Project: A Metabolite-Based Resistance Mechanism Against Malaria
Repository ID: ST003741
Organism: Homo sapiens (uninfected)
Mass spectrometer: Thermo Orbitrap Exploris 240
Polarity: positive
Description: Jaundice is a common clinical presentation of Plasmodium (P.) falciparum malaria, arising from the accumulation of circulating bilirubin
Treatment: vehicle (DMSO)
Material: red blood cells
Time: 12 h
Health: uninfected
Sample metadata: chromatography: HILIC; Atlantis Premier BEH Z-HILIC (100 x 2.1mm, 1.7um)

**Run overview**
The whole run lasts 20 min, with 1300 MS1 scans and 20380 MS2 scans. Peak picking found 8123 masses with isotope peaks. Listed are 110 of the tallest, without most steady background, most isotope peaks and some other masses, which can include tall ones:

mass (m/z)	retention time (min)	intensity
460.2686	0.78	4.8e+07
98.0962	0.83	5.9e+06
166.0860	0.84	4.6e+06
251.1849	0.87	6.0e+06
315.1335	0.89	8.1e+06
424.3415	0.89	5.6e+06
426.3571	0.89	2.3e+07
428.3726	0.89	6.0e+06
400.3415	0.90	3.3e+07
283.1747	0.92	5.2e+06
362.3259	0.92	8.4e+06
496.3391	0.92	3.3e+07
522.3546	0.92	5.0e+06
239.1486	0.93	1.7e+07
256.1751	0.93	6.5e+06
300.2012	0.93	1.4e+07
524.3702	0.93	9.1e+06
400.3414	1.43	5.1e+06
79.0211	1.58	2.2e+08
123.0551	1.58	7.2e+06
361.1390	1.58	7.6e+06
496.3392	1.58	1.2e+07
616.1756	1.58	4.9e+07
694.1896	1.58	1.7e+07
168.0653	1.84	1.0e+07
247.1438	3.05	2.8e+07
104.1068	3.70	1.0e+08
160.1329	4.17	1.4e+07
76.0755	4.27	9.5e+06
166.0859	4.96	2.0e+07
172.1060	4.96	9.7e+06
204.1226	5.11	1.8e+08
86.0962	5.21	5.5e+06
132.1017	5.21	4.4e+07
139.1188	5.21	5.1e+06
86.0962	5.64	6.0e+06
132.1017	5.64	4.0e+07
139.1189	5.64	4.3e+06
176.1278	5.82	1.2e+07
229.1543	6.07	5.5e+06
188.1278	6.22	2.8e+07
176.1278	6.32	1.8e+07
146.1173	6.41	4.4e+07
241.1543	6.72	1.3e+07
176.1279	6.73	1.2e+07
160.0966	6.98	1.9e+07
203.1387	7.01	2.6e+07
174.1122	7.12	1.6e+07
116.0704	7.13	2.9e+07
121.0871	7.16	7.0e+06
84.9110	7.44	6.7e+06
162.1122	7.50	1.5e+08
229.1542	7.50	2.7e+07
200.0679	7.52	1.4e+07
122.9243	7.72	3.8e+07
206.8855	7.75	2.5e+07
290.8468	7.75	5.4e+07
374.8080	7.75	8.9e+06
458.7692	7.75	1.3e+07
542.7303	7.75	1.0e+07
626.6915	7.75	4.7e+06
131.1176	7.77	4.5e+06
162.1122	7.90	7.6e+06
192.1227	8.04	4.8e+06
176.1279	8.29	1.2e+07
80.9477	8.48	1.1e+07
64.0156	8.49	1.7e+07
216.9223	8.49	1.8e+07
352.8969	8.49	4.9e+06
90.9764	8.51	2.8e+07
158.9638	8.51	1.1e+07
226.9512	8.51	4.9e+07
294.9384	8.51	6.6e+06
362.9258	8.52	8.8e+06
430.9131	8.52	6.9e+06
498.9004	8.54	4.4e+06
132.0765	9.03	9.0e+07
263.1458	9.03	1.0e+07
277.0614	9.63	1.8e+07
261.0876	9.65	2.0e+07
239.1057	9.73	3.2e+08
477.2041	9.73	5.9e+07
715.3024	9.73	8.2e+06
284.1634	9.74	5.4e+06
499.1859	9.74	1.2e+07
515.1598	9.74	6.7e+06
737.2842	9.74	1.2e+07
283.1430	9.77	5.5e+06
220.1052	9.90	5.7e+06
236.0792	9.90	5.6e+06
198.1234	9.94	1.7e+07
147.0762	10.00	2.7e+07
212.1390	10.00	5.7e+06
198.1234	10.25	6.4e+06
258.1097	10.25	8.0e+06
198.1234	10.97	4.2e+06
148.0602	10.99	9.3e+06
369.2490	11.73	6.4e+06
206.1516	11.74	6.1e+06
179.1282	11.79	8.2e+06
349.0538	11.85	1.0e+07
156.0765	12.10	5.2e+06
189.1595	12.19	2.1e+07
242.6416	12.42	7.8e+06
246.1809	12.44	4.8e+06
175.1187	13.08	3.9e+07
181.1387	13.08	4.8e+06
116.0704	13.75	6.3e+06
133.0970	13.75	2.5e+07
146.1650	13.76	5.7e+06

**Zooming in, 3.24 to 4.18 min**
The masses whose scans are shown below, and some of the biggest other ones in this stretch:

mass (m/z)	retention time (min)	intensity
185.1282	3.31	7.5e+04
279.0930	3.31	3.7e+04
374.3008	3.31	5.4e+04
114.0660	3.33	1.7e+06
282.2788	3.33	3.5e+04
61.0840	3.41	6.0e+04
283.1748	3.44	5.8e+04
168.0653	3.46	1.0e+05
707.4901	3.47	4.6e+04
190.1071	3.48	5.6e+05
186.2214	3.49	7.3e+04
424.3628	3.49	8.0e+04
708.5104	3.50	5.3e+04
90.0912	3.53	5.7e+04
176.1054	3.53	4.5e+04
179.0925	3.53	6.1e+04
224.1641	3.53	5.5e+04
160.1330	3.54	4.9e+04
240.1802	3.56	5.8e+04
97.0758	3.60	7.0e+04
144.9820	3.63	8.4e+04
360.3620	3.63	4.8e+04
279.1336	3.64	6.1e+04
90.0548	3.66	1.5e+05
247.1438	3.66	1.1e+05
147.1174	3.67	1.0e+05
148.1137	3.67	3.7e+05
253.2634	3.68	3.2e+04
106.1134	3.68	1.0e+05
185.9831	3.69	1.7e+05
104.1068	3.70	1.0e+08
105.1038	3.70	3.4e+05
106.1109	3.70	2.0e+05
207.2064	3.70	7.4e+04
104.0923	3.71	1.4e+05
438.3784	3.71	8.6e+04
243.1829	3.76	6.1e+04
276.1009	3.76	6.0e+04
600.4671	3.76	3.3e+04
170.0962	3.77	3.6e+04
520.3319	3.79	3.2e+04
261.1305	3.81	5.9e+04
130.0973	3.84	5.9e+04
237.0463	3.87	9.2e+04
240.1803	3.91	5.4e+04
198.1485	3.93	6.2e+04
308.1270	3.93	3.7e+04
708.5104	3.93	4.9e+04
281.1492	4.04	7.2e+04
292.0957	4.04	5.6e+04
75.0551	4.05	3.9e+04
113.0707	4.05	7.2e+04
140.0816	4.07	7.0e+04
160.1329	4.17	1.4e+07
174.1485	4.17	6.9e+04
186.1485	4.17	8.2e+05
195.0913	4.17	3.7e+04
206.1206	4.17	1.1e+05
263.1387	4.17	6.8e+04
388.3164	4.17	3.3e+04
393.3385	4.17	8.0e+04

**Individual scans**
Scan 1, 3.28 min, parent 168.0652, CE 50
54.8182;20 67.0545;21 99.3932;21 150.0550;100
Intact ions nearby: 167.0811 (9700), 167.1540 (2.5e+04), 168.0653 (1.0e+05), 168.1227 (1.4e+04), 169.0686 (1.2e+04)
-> Ion C8H10NO3+, likely [M+H]+ of C8H9NO3; structure open. (p = 0.77).
Peaks:
  m/z 150.0550 C8H8NO2+
  m/z 67.0545 C5H7+

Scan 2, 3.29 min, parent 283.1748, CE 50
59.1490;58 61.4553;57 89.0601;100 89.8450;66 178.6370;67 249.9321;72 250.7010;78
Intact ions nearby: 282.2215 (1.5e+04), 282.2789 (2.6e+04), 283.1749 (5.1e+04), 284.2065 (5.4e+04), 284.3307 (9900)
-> The ion is C12H27O7+. This scan alone may not settle the call. Much of the strong signal is not assigned to this ion.

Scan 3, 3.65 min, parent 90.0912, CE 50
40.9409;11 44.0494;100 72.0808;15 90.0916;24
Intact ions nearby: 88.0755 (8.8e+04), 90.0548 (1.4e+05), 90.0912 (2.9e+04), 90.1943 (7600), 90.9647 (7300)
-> Ion C4H12NO+, likely [M+H]+ of C4H11NO; structure open. (p = 0.88) The spectrum may be mixed.
Peaks:
  m/z 90.0916 C4H12NO+ precursor
  m/z 72.0808 C4H10N+
  m/z 44.0494 C2H6N+
Structure candidates for C4H11NO [M+H]+, most likely first:
  Dimethylethanolamine, CN(C)CCO: 0.41
  2-(ethylamino)ethanol, CCNCCO: 0.12
  1-(dimethylamino)ethanol, CC(O)N(C)C: 0.03
  other: 0.44

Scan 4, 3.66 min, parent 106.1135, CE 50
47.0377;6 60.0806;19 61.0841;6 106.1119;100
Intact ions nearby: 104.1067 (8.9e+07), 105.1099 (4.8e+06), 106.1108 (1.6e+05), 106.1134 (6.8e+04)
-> The ion is C5H14NO+. What was isolated is the M+2 isotope of that ion. (p = 0.92)

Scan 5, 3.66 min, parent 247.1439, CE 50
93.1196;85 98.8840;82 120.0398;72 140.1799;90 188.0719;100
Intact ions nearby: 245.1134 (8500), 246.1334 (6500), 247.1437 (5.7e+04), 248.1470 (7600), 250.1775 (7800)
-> The ion is C14H19N2O2+. This scan alone may not settle the call. Much of the strong signal is not assigned to this ion.

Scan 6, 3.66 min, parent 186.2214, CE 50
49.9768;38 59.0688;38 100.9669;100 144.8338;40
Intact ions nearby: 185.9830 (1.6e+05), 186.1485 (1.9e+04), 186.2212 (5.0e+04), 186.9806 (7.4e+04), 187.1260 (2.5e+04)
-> Best ion formula, uncertain: C12H28N+. Much of the strong signal is not assigned to this ion. The spectrum may be mixed.

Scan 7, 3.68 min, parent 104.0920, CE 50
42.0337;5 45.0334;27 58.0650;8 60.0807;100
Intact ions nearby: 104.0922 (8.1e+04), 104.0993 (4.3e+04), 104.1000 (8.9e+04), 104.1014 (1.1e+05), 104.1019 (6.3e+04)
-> No formula scored well. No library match. The spectrum may be mixed.

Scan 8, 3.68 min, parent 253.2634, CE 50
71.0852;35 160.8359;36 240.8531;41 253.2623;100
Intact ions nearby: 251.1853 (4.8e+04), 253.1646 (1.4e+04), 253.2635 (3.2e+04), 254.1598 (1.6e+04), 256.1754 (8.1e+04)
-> Best ion formula, uncertain: C16H33N2+. This scan alone may not settle the call.

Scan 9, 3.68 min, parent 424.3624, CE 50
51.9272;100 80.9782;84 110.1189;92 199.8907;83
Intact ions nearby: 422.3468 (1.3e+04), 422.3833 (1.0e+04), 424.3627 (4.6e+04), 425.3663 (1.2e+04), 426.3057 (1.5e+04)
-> Best ion formula, uncertain: C22H50NO6+. This scan alone may not settle the call. Much of the strong signal is not assigned to this ion.

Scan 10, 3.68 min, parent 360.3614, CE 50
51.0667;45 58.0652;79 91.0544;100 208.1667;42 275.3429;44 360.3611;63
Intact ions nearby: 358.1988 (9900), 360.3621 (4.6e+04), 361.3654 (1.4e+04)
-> Likely Cetalkonium, CCCCCCCCCCCCCCCC[N+](C)(C)Cc1ccccc1 or a close isomer (C25H46N, [M]+). (p = 0.84). Class: Benzene and substituted derivatives.
Peaks:
  m/z 360.3611 C25H46N+ precursor
  m/z 91.0544 C7H7+
  m/z 58.0652 C3H8N+
Structure candidates for C25H46N [M]+, most likely first:
  Cetalkonium, CCCCCCCCCCCCCCCC[N+](C)(C)Cc1ccccc1: 0.49
  benzyl-(2-ethyltetradecyl)-dimethylazanium, CCCCCCCCCCCCC(CC)C[N+](C)(C)Cc1ccccc1: 0.04
  benzyl-dimethyl-(2-methylpentadecyl)azanium, CCCCCCCCCCCCCC(C)C[N+](C)(C)Cc1ccccc1: 0.03
  other: 0.44

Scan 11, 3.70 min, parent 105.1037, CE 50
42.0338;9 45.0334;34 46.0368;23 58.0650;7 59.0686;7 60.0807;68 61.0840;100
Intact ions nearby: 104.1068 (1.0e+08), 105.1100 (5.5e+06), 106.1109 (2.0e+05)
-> No formula scored well. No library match. The spectrum may be mixed.

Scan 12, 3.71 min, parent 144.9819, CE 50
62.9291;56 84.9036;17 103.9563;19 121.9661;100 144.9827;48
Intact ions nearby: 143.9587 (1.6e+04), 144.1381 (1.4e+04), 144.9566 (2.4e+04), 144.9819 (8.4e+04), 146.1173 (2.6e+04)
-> Likely inorganic or metal-containing ion. (p = 0.65)

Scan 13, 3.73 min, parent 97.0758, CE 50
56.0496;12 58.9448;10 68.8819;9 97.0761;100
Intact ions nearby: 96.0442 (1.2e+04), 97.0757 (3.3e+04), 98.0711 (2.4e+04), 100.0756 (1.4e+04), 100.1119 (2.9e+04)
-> The ion is C5H9N2+.

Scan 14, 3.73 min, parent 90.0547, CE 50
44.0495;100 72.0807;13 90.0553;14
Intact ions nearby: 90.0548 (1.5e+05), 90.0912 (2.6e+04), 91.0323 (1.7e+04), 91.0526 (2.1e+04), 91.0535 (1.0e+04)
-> Tentatively Alanine, CC(N)C(=O)O (C3H7NO2, [M+H]+). (p = 0.51). Class: Carboxylic acids and derivatives.
Peaks:
  m/z 90.0553 C3H8NO2+ precursor
  m/z 44.0495 C2H6N+
Structure candidates for C3H7NO2 [M+H]+, most likely first:
  Alanine, CC(N)C(=O)O: 0.51
  Sarcosine, CNCC(=O)O: 0.13
  other: 0.36

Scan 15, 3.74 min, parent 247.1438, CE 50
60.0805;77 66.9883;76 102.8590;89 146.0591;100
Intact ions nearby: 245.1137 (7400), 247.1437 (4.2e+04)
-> Best ion formula, uncertain: C14H19N2O2+. (p = 0.60).
Peaks:
  m/z 146.0591 C9H8NO+
  m/z 60.0805 C3H10N+

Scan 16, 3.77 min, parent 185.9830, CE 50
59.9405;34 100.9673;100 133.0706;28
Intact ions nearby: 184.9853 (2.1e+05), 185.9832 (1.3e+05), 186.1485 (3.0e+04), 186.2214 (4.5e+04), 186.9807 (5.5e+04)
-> Likely inorganic or metal-containing ion. This scan alone may not settle the call. (p = 0.78)

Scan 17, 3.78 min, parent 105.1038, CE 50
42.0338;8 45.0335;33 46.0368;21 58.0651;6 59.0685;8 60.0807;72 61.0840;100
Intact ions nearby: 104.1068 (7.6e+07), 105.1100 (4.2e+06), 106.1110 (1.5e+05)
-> No formula scored well. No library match. The spectrum may be mixed.

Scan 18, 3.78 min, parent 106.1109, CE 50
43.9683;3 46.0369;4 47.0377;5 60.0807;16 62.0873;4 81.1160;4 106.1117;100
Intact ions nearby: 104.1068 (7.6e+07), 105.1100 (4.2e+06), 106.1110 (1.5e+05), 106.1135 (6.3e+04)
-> Precursor loses C3H9N to 47.0377. No formula scored well. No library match.

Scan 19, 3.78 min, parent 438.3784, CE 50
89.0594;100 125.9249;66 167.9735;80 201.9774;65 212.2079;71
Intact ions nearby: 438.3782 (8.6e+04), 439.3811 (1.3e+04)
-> Best ion formula, uncertain: C23H52NO6+. This scan alone may not settle the call. Much of the strong signal is not assigned to this ion.

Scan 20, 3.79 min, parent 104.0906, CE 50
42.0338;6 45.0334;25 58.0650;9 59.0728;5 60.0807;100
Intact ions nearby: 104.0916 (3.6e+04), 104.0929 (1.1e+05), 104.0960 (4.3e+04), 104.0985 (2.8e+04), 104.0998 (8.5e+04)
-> No formula scored well. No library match. The spectrum may be mixed.

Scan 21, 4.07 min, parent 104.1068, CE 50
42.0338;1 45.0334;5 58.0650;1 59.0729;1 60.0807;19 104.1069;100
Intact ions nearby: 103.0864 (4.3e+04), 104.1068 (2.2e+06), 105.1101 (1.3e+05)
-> C5H14NO, seen as [M]+. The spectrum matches Choline, C[N+](C)(C)CCO (MSI level 2). Stereochemistry is not determined. (Organic nitrogen compounds > Organonitrogen compounds).
Peaks:
  m/z 104.1069 C5H14NO+ precursor
  m/z 60.0807 C3H10N+ protonated trimethylamine
  m/z 58.0650 C3H8N+ dimethyliminium
  m/z 45.0334 C2H5O+

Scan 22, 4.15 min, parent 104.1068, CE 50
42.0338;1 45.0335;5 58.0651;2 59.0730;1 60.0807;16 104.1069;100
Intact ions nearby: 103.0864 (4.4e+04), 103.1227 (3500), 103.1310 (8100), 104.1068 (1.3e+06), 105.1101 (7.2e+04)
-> C5H14NO, seen as [M]+; assigned to Choline, C[N+](C)(C)CCO. (p = 0.95).
Peaks:
  m/z 104.1069 C5H14NO+ precursor
  m/z 60.0807 C3H10N+ protonated trimethylamine
  m/z 58.0651 C3H8N+ dimethyliminium
  m/z 45.0335 C2H5O+
  m/z 42.0338 C2H4N+
Structure candidates for C5H14NO [M]+, most likely first:
  Choline, C[N+](C)(C)CCO: 0.95
  other: 0.05

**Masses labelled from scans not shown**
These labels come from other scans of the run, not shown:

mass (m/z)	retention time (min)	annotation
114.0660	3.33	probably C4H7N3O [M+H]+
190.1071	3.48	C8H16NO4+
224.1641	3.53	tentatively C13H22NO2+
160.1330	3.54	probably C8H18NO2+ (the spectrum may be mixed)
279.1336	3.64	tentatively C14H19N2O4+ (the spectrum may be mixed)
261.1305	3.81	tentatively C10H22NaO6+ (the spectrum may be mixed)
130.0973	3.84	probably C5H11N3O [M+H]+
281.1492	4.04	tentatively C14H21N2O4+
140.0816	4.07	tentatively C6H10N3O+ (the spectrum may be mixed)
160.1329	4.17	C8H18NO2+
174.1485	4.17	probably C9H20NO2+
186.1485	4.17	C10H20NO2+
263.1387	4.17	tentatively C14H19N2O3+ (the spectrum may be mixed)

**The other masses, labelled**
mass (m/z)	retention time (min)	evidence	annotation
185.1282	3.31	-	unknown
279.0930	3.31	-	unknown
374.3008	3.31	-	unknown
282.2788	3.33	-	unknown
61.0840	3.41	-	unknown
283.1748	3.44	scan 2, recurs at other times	probably C12H27O7+ (the spectrum may be mixed) (perhaps background, or a peak's tail)
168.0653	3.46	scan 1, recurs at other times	probably C8H9NO3 [M+H]+ (perhaps background, or a peak's tail)
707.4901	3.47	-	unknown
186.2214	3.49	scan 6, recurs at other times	tentatively C12H28N+ (the spectrum may be mixed) (perhaps background, or a peak's tail)
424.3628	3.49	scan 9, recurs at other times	tentatively C22H50NO6+ (the spectrum may be mixed) (perhaps background, or a peak's tail)
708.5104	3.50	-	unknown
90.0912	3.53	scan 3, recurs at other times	probably C4H11NO [M+H]+ (the spectrum may be mixed) (perhaps background, or a peak's tail)
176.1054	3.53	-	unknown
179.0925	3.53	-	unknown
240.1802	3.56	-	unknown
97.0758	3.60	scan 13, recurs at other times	probably C5H9N2+ (perhaps background, or a peak's tail)
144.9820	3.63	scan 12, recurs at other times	probably an inorganic or metal-containing ion (perhaps background, or a peak's tail)
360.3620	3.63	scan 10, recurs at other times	likely Cetalkonium or an isomer, C25H46N [M]+, usually a lab contaminant (perhaps background, or a peak's tail)
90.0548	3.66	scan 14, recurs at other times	tentatively Alanine, C3H7NO2 [M+H]+ (perhaps background, or a peak's tail)
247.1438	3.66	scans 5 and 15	probably C14H19N2O2+ (the spectrum may be mixed)
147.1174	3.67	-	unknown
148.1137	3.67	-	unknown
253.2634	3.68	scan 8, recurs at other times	tentatively C16H33N2+ (perhaps background, or a peak's tail)
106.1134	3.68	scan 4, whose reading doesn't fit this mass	unknown
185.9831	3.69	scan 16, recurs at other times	probably an inorganic or metal-containing ion (perhaps background, or a peak's tail)
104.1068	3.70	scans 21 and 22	putatively Choline, C5H14NO [M]+
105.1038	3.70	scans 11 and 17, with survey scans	probably an isotope peak of 104.1068
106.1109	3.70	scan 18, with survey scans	probably an isotope peak of 104.1068
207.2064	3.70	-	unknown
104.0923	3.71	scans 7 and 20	unknown
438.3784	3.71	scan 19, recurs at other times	tentatively C23H52NO6+ (the spectrum may be mixed) (perhaps background, or a peak's tail)
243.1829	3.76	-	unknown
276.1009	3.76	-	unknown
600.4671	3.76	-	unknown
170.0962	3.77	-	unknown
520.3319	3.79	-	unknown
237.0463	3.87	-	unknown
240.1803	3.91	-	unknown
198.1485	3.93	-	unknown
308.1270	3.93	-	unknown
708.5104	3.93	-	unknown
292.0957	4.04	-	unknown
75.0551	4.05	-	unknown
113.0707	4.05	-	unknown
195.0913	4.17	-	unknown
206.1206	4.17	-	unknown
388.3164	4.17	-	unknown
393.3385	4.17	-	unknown